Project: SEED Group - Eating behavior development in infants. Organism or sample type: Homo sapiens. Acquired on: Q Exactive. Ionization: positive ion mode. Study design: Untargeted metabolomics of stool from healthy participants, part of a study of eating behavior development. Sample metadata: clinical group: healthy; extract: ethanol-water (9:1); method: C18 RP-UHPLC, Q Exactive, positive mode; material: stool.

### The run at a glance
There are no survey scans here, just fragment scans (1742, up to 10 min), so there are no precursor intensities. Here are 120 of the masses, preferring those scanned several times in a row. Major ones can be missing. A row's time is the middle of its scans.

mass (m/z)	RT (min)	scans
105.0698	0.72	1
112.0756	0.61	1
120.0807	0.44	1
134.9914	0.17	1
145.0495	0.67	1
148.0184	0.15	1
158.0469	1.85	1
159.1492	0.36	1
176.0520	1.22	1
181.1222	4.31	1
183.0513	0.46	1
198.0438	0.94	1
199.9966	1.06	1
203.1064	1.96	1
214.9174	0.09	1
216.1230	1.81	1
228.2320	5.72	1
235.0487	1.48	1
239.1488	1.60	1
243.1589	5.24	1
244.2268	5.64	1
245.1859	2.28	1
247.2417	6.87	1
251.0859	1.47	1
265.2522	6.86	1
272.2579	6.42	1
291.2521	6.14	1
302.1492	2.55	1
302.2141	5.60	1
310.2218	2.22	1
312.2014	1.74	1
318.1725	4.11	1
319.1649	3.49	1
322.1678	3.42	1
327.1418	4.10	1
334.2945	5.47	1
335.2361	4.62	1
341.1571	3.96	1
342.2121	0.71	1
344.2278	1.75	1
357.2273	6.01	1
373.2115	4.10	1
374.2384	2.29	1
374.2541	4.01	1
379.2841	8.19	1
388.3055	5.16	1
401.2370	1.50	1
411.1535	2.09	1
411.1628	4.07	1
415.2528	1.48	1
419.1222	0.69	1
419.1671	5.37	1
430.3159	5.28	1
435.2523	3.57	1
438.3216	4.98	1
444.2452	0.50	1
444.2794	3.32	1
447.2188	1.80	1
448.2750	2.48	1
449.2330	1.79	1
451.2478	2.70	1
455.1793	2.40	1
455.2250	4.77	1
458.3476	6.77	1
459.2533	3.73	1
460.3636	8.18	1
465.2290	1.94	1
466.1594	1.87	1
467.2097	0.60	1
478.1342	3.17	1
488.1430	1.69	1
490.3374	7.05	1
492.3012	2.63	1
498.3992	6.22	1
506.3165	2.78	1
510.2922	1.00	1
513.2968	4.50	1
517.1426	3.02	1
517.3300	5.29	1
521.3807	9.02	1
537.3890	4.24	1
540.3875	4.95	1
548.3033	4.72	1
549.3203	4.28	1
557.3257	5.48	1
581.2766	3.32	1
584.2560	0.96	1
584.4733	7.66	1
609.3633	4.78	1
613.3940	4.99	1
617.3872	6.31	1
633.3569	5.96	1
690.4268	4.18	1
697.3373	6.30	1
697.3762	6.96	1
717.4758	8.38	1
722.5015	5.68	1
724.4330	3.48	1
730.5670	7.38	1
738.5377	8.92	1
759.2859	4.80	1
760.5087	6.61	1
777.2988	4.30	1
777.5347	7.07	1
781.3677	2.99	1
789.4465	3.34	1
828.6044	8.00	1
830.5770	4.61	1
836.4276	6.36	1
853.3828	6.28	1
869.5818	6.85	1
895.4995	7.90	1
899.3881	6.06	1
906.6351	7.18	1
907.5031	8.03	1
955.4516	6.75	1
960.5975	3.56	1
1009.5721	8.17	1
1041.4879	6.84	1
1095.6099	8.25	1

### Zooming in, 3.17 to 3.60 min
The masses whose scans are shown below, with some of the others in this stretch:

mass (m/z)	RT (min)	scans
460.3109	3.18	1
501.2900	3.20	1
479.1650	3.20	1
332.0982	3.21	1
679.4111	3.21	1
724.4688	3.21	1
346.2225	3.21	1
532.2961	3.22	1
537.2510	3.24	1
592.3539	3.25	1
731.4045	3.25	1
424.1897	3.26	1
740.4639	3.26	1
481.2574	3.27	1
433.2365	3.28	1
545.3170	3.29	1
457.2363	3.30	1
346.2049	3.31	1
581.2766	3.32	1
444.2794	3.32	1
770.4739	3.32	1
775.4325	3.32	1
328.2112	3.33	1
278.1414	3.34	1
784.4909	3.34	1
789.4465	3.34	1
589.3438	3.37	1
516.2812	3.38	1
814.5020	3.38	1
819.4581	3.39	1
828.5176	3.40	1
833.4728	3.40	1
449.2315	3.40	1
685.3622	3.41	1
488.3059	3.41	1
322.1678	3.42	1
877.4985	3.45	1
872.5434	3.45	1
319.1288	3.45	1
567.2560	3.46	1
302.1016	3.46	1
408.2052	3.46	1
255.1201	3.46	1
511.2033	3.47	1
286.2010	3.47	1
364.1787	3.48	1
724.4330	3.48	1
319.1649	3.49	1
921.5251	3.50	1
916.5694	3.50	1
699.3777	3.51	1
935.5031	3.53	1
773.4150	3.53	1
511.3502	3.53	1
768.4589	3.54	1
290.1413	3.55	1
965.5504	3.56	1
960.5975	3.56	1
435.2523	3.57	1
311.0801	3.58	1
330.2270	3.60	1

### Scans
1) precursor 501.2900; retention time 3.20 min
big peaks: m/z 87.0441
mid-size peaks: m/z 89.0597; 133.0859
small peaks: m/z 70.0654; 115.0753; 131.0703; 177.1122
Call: Composition C22H45O12+; not identified further.
Annotated peaks:
- 89.0597 C4H9O2+
- 87.0441 C4H7O2+

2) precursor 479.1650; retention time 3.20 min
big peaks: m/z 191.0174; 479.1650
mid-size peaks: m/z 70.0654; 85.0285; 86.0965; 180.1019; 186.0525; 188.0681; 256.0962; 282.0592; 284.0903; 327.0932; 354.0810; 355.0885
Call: Low-mass fragments fit 86.0965 C5H12N+, 85.0285 C4H5O2+, 70.0654 C4H8N+. Possible markers: 86.0965 (leucine or isoleucine immonium), 70.0654 (proline immonium).

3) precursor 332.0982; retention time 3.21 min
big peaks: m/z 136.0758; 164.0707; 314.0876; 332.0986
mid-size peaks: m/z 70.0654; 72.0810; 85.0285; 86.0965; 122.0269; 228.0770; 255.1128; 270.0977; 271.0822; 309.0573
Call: Neutral losses: H2O to 314.0876. Ranked ion formulas (unconfirmed): C13H18NO9+ 0.81. Assuming C13H18NO9+: assigned ions: 314.0876 C13H16NO8+, 271.0822 C12H15O7+, 270.0977 C12H16NO6+, 164.0707 C9H10NO2+, 136.0758 C8H10NO+, 86.0965 C5H12N+, 85.0285 C4H5O2+, 72.0810 C4H10N+, 70.0654 C4H8N+.

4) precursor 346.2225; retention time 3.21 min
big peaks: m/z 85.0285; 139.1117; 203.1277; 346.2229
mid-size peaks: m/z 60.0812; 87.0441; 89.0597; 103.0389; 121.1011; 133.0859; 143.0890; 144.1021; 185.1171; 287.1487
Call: Level 3: CAR 10:1;O2 | C17H31NO6 | [M+H]+. The places of the oxygens and of any double bond are not determined.
Annotated peaks:
- 346.2229 C17H32NO6+ precursor
- 287.1487 C14H23O6+
- 203.1277 C10H19O4+
- 185.1171 C10H17O3+
- 144.1021 C7H14NO2+
- 139.1117 C9H15O+
- 121.1011 C9H13+
- 103.0389 C4H7O3+
- 89.0597 C4H9O2+
- 87.0441 C4H7O2+
- 85.0285 C4H5O2+
- 60.0812 C3H10N+

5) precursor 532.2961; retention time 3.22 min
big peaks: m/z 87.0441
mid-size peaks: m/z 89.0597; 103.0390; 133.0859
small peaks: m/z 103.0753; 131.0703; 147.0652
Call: Likely formula C22H42O13 ([M+NH4]+, ion C22H46NO13+). Likely class: Carboxylic acids and derivatives.
Annotated peaks:
- 131.0703 C6H11O3+
- 103.0390 C4H7O3+
- 89.0597 C4H9O2+
- 87.0441 C4H7O2+

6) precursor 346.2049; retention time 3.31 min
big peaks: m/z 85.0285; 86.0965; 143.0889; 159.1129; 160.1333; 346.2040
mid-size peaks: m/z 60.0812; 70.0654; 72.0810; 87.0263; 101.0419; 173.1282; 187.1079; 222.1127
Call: Low-mass fragments fit 160.1333 C8H18NO2+, 159.1129 C7H15N2O2+, 86.0965 C5H12N+, 85.0285 C4H5O2+, 72.0810 C4H10N+, 70.0654 C4H8N+, 60.0812 C3H10N+. Possible markers: 86.0965 (leucine or isoleucine immonium), 85.0285 (the acylcarnitine marker), 70.0654 (proline immonium).

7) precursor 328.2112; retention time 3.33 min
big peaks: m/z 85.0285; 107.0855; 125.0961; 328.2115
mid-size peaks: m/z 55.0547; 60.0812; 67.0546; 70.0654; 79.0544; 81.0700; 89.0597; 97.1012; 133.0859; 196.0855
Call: Lipid: CAR 10:2;O (C17H29NO5, [M+H]+).
Annotated peaks:
- 328.2115 C17H30NO5+ precursor
- 125.0961 C8H13O+
- 107.0855 C8H11+
- 97.1012 C7H13+
- 85.0285 C4H5O2+
- 81.0700 C6H9+
- 79.0544 C6H7+
- 70.0654 C4H8N+
- 67.0546 C5H7+
- 60.0812 C3H10N+
- 55.0547 C4H7+

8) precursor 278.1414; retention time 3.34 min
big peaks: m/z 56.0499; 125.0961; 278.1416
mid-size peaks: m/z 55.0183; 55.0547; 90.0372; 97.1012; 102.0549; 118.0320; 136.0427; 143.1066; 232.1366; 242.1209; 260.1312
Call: Composition C12H24NO4S+; not identified further. Likely class: Carboxylic acids and derivatives.
Annotated peaks:
- 278.1416 C12H24NO4S+ precursor
- 260.1312 C12H22NO3S+
- 242.1209 C12H20NO2S+
- 232.1366 C11H22NO2S+
- 143.1066 C8H15O2+
- 136.0427 C4H10NO2S+
- 125.0961 C8H13O+
- 118.0320 C4H8NOS+
- 102.0549 C4H8NO2+
- 97.1012 C7H13+
- 90.0372 C3H8NS+
- 56.0499 C3H6N+
- 55.0547 C4H7+
- 55.0183 C3H3O+

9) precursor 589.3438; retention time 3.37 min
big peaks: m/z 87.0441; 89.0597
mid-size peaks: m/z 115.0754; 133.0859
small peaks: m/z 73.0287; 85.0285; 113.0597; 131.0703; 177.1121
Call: Composition C26H53O14+; not identified further.
Annotated peaks:
- 115.0754 C6H11O2+
- 89.0597 C4H9O2+
- 87.0441 C4H7O2+

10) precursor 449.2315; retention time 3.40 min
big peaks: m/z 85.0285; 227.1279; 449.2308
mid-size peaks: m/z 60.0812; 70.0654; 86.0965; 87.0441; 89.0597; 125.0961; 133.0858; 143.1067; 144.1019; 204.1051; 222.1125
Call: Likely formula C20H36N2O7S ([M+H]+, ion C20H37N2O7S+).
Structure candidates for C20H36N2O7S [M+H]+, most likely first:
- CCCCCC(CC(=O)OC(CC(=O)[O-])C[N+](C)(C)C)SCC(NC(C)=O)C(=O)O (in silico): 0.11
- not listed: 0.89
Annotated peaks:
- 449.2308 C20H37N2O7S+ precursor
- 227.1279 C12H19O4+
- 222.1125 C12H16NO3+
- 204.1051 C9H18NO2S+
- 144.1019 C7H14NO2+
- 143.1067 C8H15O2+
- 125.0961 C8H13O+
- 89.0597 C4H9O2+
- 87.0441 C4H7O2+
- 86.0965 C5H12N+
- 85.0285 C4H5O2+
- 70.0654 C4H8N+
- 60.0812 C3H10N+

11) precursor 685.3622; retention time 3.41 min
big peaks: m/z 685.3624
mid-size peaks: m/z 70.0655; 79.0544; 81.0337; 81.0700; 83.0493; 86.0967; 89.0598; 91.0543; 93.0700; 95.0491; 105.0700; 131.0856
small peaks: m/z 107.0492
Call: Low-mass fragments fit 131.0856 C10H11+, 107.0492 C7H7O+, 105.0700 C8H9+, 95.0491 C6H7O+, 93.0700 C7H9+, 91.0543 C7H7+, 89.0598 C4H9O2+, 86.0967 C5H12N+, 83.0493 C5H7O+, 81.0700 C6H9+, 81.0337 C5H5O+, 79.0544 C6H7+, 70.0655 C4H8N+. Possible markers: 91.0543 (benzyl or tropylium), 89.0598 (polyethylene glycol unit), 86.0967 (leucine or isoleucine immonium).

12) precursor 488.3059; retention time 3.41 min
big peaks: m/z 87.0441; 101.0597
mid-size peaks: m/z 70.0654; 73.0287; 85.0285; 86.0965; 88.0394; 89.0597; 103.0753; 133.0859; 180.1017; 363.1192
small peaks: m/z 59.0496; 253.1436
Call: Ranked ion formulas (unconfirmed): C21H46NO11+ 0.78. Assuming C21H46NO11+: fragment formulas: 253.1436 C14H21O4+, 180.1017 C10H14NO2+, 103.0753 C5H11O2+, 101.0597 C5H9O2+, 89.0597 C4H9O2+, 87.0441 C4H7O2+, 85.0285 C4H5O2+, 73.0287 C3H5O2+, 59.0496 C3H7O+.

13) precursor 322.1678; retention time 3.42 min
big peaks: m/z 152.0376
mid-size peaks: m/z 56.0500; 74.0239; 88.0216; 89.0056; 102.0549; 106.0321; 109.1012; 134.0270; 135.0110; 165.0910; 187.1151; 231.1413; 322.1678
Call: Ion formula probably C14H28NO5S+.
Annotated peaks:
- 322.1678 C14H28NO5S+ precursor
- 231.1413 C12H23O2S+
- 187.1151 C10H19OS+
- 165.0910 C10H13O2+
- 152.0376 C4H10NO3S+
- 135.0110 C4H7O3S+
- 134.0270 C4H8NO2S+
- 109.1012 C8H13+
- 106.0321 C3H8NOS+
- 102.0549 C4H8NO2+
- 89.0056 C3H5OS+
- 88.0216 C3H6NS+
- 74.0239 C2H4NO2+
- 56.0500 C3H6N+

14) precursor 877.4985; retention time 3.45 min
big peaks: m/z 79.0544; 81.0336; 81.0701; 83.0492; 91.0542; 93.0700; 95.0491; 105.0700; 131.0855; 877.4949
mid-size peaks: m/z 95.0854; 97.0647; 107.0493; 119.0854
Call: Low-mass fragments fit 131.0855 C10H11+, 119.0854 C9H11+, 107.0493 C7H7O+, 105.0700 C8H9+, 97.0647 C6H9O+, 95.0854 C7H11+, 95.0491 C6H7O+, 93.0700 C7H9+, 91.0542 C7H7+, 83.0492 C5H7O+, 81.0701 C6H9+, 81.0336 C5H5O+, 79.0544 C6H7+. Possible markers: 91.0542 (benzyl or tropylium).

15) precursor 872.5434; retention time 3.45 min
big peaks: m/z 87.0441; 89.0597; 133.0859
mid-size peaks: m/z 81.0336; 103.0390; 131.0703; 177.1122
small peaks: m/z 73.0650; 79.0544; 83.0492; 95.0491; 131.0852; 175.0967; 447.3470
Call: Likely OCCOCCOCCOCCOCCOCCOCCOCCOCCOCCOCCOCCOCCOCCOCCOCCOCCOCCOCCO (C38H78O20, [M+NH4]+).
Structure candidates for C38H78O20 [M+NH4]+, most likely first:
- OCCOCCOCCOCCOCCOCCOCCOCCOCCOCCOCCOCCOCCOCCOCCOCCOCCOCCOCCO: 0.72
- not listed: 0.28
Annotated peaks:
- 177.1122 C8H17O4+ (*CCOCCOCCOCCO)
- 175.0967 C8H15O4+
- 131.0703 C6H11O3+
- 103.0390 C4H7O3+
- 89.0597 C4H9O2+ (*CCOCCO)
- 87.0441 C4H7O2+
- 81.0336 C5H5O+

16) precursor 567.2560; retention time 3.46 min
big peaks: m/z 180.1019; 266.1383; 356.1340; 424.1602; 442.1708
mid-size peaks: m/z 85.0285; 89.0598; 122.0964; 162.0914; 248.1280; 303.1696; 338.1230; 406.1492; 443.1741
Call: Low-mass fragments fit 122.0964 C8H12N+, 89.0598 C4H9O2+, 85.0285 C4H5O2+. Ranked ion formulas (unconfirmed): C27H39N2O11+ 0.11.

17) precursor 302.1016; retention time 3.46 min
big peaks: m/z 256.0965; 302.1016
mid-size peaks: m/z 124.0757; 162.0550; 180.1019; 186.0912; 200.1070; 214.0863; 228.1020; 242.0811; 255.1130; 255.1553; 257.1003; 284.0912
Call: Ion formula probably C16H16NO5+.
Annotated peaks:
- 302.1016 C16H16NO5+ precursor
- 284.0912 C16H14NO4+
- 256.0965 C15H14NO3+
- 242.0811 C14H12NO3+
- 228.1020 C14H14NO2+
- 214.0863 C13H12NO2+
- 200.1070 C13H14NO+
- 186.0912 C12H12NO+
- 162.0550 C9H8NO2+
- 124.0757 C7H10NO+

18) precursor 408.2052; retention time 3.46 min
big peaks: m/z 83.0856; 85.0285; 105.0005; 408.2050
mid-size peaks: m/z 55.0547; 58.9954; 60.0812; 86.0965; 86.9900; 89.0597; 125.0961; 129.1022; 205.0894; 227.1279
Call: Ranked ion formulas (unconfirmed): C18H34NO7S+ 0.80. Assuming C18H34NO7S+: fragment formulas: 227.1279 C12H19O4+, 205.0894 C9H17O3S+, 125.0961 C8H13O+, 105.0005 C3H5O2S+, 89.0597 C4H9O2+, 86.9900 C3H3OS+, 86.0965 C5H12N+, 85.0285 C4H5O2+, 83.0856 C6H11+, 60.0812 C3H10N+, 58.9954 C2H3S+, 55.0547 C4H7+.

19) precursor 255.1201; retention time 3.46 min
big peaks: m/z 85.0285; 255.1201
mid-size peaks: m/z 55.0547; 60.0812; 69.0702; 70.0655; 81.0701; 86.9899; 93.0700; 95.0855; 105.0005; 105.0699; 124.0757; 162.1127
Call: Low-mass fragments fit 124.0757 C7H10NO+, 105.0699 C8H9+, 95.0855 C7H11+, 93.0700 C7H9+, 85.0285 C4H5O2+, 81.0701 C6H9+, 70.0655 C4H8N+, 69.0702 C5H9+, 60.0812 C3H10N+, 55.0547 C4H7+. Possible markers: 85.0285 (the acylcarnitine marker), 70.0655 (proline immonium).

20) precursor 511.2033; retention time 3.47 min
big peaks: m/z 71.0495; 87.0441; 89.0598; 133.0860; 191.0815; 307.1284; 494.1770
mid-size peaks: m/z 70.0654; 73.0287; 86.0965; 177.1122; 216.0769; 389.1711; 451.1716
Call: Neutral losses: NH3 to 494.1770. Ranked ion formulas (unconfirmed): C22H31N4O10+ 0.64; C23H35N4O5S2+ 0.23; C25H32N2NaO8+ 0.11. Assuming C22H31N4O10+: fragments: 494.1770 C22H28N3O10+, 451.1716 C21H27N2O9+, 389.1711 C20H25N2O6+, 307.1284 C15H19N2O5+, 216.0769 C11H10N3O2+, 191.0815 C10H11N2O2+, 177.1122 C8H17O4+, 89.0598 C4H9O2+, 87.0441 C4H7O2+, 86.0965 C5H12N+, 73.0287 C3H5O2+, 71.0495 C4H7O+, 70.0654 C4H8N+.

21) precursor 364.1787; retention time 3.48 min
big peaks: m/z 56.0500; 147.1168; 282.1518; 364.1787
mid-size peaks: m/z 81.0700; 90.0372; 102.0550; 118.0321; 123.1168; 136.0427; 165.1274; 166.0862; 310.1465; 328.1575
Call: Ion formula probably C16H30NO6S+.
Annotated peaks:
- 364.1787 C16H30NO6S+ precursor
- 328.1575 C16H26NO4S+
- 310.1465 C16H24NO3S+
- 282.1518 C15H24NO2S+
- 166.0862 C9H12NO2+
- 165.1274 C11H17O+
- 147.1168 C11H15+
- 136.0427 C4H10NO2S+
- 123.1168 C9H15+
- 118.0321 C4H8NOS+
- 102.0550 C4H8NO2+
- 90.0372 C3H8NS+
- 81.0700 C6H9+
- 56.0500 C3H6N+

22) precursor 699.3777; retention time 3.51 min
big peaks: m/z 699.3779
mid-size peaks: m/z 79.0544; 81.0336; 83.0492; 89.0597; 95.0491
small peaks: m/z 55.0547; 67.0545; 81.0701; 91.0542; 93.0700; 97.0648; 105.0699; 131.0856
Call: Low-mass fragments fit 131.0856 C10H11+, 105.0699 C8H9+, 97.0648 C6H9O+, 95.0491 C6H7O+, 93.0700 C7H9+, 91.0542 C7H7+, 89.0597 C4H9O2+, 83.0492 C5H7O+, 81.0701 C6H9+, 81.0336 C5H5O+, 79.0544 C6H7+, 67.0545 C5H7+, 55.0547 C4H7+. Possible markers: 91.0542 (benzyl or tropylium), 89.0597 (polyethylene glycol unit).

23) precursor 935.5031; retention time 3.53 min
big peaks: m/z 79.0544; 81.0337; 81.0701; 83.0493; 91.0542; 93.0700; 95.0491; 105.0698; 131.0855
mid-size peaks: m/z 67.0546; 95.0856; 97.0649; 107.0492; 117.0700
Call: Ion formula probably C42H72N8NaO14+. Another ion of the same compound would help confirm this.
Annotated peaks:
- 131.0855 C10H11+
- 117.0700 C9H9+
- 107.0492 C7H7O+
- 105.0698 C8H9+
- 97.0649 C6H9O+
- 95.0856 C7H11+
- 95.0491 C6H7O+
- 93.0700 C7H9+
- 91.0542 C7H7+
- 83.0493 C5H7O+
- 81.0701 C6H9+
- 81.0337 C5H5O+
- 79.0544 C6H7+
- 67.0546 C5H7+

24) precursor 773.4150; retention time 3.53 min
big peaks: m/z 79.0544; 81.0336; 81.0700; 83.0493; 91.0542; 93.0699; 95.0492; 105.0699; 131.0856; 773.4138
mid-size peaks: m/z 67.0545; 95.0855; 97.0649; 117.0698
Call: Low-mass fragments fit 131.0856 C10H11+, 117.0698 C9H9+, 105.0699 C8H9+, 97.0649 C6H9O+, 95.0855 C7H11+, 95.0492 C6H7O+, 93.0699 C7H9+, 91.0542 C7H7+, 83.0493 C5H7O+, 81.0700 C6H9+, 81.0336 C5H5O+, 79.0544 C6H7+, 67.0545 C5H7+. Possible markers: 91.0542 (benzyl or tropylium).

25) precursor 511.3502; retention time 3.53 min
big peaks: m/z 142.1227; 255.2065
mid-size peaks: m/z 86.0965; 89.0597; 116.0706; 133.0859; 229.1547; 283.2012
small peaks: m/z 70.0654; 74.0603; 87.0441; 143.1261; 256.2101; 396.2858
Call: Low-mass fragments fit 142.1227 C8H16NO+, 116.0706 C5H10NO2+, 89.0597 C4H9O2+, 86.0965 C5H12N+.

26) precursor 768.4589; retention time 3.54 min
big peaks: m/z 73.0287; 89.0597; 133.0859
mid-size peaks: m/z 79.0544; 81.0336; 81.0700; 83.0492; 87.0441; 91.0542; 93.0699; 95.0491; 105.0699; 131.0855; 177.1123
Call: Likely formula C33H66O18 ([M+NH4]+, ion C33H70NO18+). A better scan would help confirm this.
Structure candidates for C33H66O18 [M+NH4]+, most likely first:
- O=C(O)CCOCCOCCOCCOCCOCCOCCOCCOCCOCCOCCOCCOCCOCCOCCOCCO: 0.15
- COC(=O)COCCOCCOCCOCCOCCOCCOCCOCCOCCOCCOCCOCCOCCOCCOCCO: 0.08
- O=COCCOCCOCCOCCOCCOCCOCCOCCOCCOCCOCCOCCOCCOCCOCCOCCO (in silico): 0.06
- not listed: 0.71
Annotated peaks:
- 177.1123 C8H17O4+
- 131.0855 C10H11+
- 105.0699 C8H9+
- 95.0491 C6H7O+
- 93.0699 C7H9+
- 91.0542 C7H7+
- 89.0597 C4H9O2+
- 87.0441 C4H7O2+
- 83.0492 C5H7O+
- 81.0700 C6H9+
- 81.0336 C5H5O+
- 79.0544 C6H7+
- 73.0287 C3H5O2+

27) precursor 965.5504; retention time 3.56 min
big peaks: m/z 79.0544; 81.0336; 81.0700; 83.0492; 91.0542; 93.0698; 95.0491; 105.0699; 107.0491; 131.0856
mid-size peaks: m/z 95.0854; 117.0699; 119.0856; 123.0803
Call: Likely formula C22H42O11 ([2M+H]+, ion C44H85O22+). Another ion of the same compound would help confirm this.
Annotated peaks:
- 131.0856 C10H11+
- 123.0803 C8H11O+
- 119.0856 C9H11+
- 117.0699 C9H9+
- 107.0491 C7H7O+
- 105.0699 C8H9+
- 95.0854 C7H11+
- 95.0491 C6H7O+
- 93.0698 C7H9+
- 91.0542 C7H7+
- 83.0492 C5H7O+
- 81.0700 C6H9+
- 81.0336 C5H5O+
- 79.0544 C6H7+

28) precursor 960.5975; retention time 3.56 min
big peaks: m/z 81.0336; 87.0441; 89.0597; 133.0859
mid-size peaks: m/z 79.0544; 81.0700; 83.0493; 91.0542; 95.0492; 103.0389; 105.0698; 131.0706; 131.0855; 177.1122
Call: Tentatively OCCOCCOCCOCCOCCOCCOCCOCCOCCOCCOCCOCCOCCOCCOCCOCCOCCOCCOCCOCCOCCO (C42H86O22, [M+NH4]+). A better scan would help confirm this.
Structure candidates for C42H86O22 [M+NH4]+, most likely first:
- OCCOCCOCCOCCOCCOCCOCCOCCOCCOCCOCCOCCOCCOCCOCCOCCOCCOCCOCCOCCOCCO: 0.66
- not listed: 0.34
Annotated peaks:
- 177.1122 C8H17O4+
- 131.0855 C10H11+
- 131.0706 C6H11O3+
- 105.0698 C8H9+
- 103.0389 C4H7O3+
- 95.0492 C6H7O+
- 91.0542 C7H7+
- 89.0597 C4H9O2+
- 87.0441 C4H7O2+
- 83.0493 C5H7O+
- 81.0700 C6H9+
- 81.0336 C5H5O+
- 79.0544 C6H7+

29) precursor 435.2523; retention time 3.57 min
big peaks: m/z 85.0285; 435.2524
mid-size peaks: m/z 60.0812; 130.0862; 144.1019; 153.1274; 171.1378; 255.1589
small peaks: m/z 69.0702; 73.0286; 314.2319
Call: Ranked ion formulas (unconfirmed): C20H39N2O6S+ 0.66. Top candidate: [M+H]+ of C20H38N2O6S. Assuming C20H39N2O6S+: assigned product ions: 255.1589 C14H23O4+, 171.1378 C10H19O2+, 153.1274 C10H17O+, 144.1019 C7H14NO2+, 130.0862 C6H12NO2+, 85.0285 C4H5O2+, 60.0812 C3H10N+.

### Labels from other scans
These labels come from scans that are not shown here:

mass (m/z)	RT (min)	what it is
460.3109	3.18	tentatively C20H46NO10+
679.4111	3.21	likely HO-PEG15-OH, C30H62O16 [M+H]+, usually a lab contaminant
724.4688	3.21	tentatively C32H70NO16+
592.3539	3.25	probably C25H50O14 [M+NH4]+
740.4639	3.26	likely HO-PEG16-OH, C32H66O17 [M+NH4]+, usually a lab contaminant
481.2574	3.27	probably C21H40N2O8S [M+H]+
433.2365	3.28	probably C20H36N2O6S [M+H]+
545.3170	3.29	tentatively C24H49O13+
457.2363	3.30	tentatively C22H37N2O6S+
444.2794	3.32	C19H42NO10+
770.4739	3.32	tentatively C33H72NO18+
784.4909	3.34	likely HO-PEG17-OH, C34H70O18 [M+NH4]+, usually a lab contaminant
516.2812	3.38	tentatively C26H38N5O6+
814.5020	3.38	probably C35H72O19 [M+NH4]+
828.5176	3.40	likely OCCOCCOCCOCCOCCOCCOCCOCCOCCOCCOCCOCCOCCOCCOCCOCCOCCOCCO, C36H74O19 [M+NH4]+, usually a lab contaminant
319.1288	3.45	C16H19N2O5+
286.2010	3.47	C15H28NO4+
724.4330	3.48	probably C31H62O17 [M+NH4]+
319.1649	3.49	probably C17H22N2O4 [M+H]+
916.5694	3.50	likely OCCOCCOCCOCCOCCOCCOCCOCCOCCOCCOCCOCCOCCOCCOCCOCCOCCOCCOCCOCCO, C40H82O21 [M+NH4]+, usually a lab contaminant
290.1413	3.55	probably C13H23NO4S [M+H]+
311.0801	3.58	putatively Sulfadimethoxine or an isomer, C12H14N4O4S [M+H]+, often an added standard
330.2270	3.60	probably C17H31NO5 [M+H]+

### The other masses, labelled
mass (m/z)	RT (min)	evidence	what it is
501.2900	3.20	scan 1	C22H45O12+
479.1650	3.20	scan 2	no label
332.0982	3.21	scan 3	no label
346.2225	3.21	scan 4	CAR 10:1;O2, C17H31NO6 [M+H]+
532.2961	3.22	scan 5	probably C22H42O13 [M+NH4]+
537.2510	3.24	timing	probably [M+Na]+ of the molecule that gives 532.2961 (C22H42O13)
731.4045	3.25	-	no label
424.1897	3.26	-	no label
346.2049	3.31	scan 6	no label
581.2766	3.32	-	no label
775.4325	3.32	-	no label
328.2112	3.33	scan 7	CAR 10:2;O, C17H29NO5 [M+H]+
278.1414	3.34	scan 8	C12H24NO4S+
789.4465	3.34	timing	probably [M+Na]+ of the molecule that gives 784.4909 (likely HO-PEG17-OH), usually a lab contaminant
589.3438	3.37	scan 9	C26H53O14+
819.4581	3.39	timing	probably [M+Na]+ of the molecule that gives 814.5020 (C35H72O19)
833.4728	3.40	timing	probably [M+Na]+ of the molecule that gives 828.5176 (C36H74O19), usually a lab contaminant
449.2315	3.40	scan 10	probably C20H36N2O7S [M+H]+
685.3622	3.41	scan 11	no label
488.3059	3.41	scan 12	no label
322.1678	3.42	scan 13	tentatively C14H28NO5S+
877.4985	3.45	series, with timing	probably [M+Na]+ of the molecule that gives 872.5434 (C38H78O20), usually a lab contaminant
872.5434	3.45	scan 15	likely OCCOCCOCCOCCOCCOCCOCCOCCOCCOCCOCCOCCOCCOCCOCCOCCOCCOCCOCCO, C38H78O20 [M+NH4]+, usually a lab contaminant
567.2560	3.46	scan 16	no label
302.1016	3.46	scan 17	tentatively C16H16NO5+
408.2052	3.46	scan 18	no label
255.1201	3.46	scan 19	no label
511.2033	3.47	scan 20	no label
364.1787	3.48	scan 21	tentatively C16H30NO6S+
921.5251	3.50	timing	probably [M+Na]+ of the molecule that gives 916.5694 (C40H82O21), usually a lab contaminant
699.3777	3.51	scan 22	no label
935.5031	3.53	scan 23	tentatively C42H72N8NaO14+
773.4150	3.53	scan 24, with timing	probably [M+Na]+ of the molecule that gives 768.4589 (C33H66O18)
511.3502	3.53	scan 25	no label
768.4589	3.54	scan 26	probably C33H66O18 [M+NH4]+
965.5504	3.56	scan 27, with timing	probably C22H42O11 [2M+H]+, though it may just be [M+Na]+ of the molecule that gives 960.5975 (C42H86O22), usually a lab contaminant
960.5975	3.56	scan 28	tentatively OCCOCCOCCOCCOCCOCCOCCOCCOCCOCCOCCOCCOCCOCCOCCOCCOCCOCCOCCOCCOCCO, C42H86O22 [M+NH4]+, usually a lab contaminant
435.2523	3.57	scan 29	no label

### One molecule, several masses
- At 3.22 min, 2 masses probably come from one molecule, C22H42O13: 532.2961 [M+NH4]+ and 537.2510 [M+Na]+.
- At 3.34 min, 2 masses probably come from one molecule, likely HO-PEG17-OH (C34H70O18), usually a lab contaminant: 784.4909 [M+NH4]+ and 789.4465 [M+Na]+.
- At 3.38 min, 2 masses probably come from one molecule, C35H72O19: 814.5020 [M+NH4]+ and 819.4581 [M+Na]+.
- At 3.40 min, 2 masses probably come from one molecule, likely OCCOCCOCCOCCOCCOCCOCCOCCOCCOCCOCCOCCOCCOCCOCCOCCOCCOCCO (C36H74O19), usually a lab contaminant: 828.5176 [M+NH4]+ and 833.4728 [M+Na]+.
- At 3.45 min, 2 masses probably come from one molecule, likely OCCOCCOCCOCCOCCOCCOCCOCCOCCOCCOCCOCCOCCOCCOCCOCCOCCOCCOCCO (C38H78O20), usually a lab contaminant: 872.5434 [M+NH4]+ and 877.4985 [M+Na]+.
- At 3.50 min, 2 masses probably come from one molecule, likely OCCOCCOCCOCCOCCOCCOCCOCCOCCOCCOCCOCCOCCOCCOCCOCCOCCOCCOCCOCCO (C40H82O21), usually a lab contaminant: 916.5694 [M+NH4]+ and 921.5251 [M+Na]+.
- At 3.54 min, 2 masses probably come from one molecule, C33H66O18: 768.4589 [M+NH4]+ and 773.4150 [M+Na]+.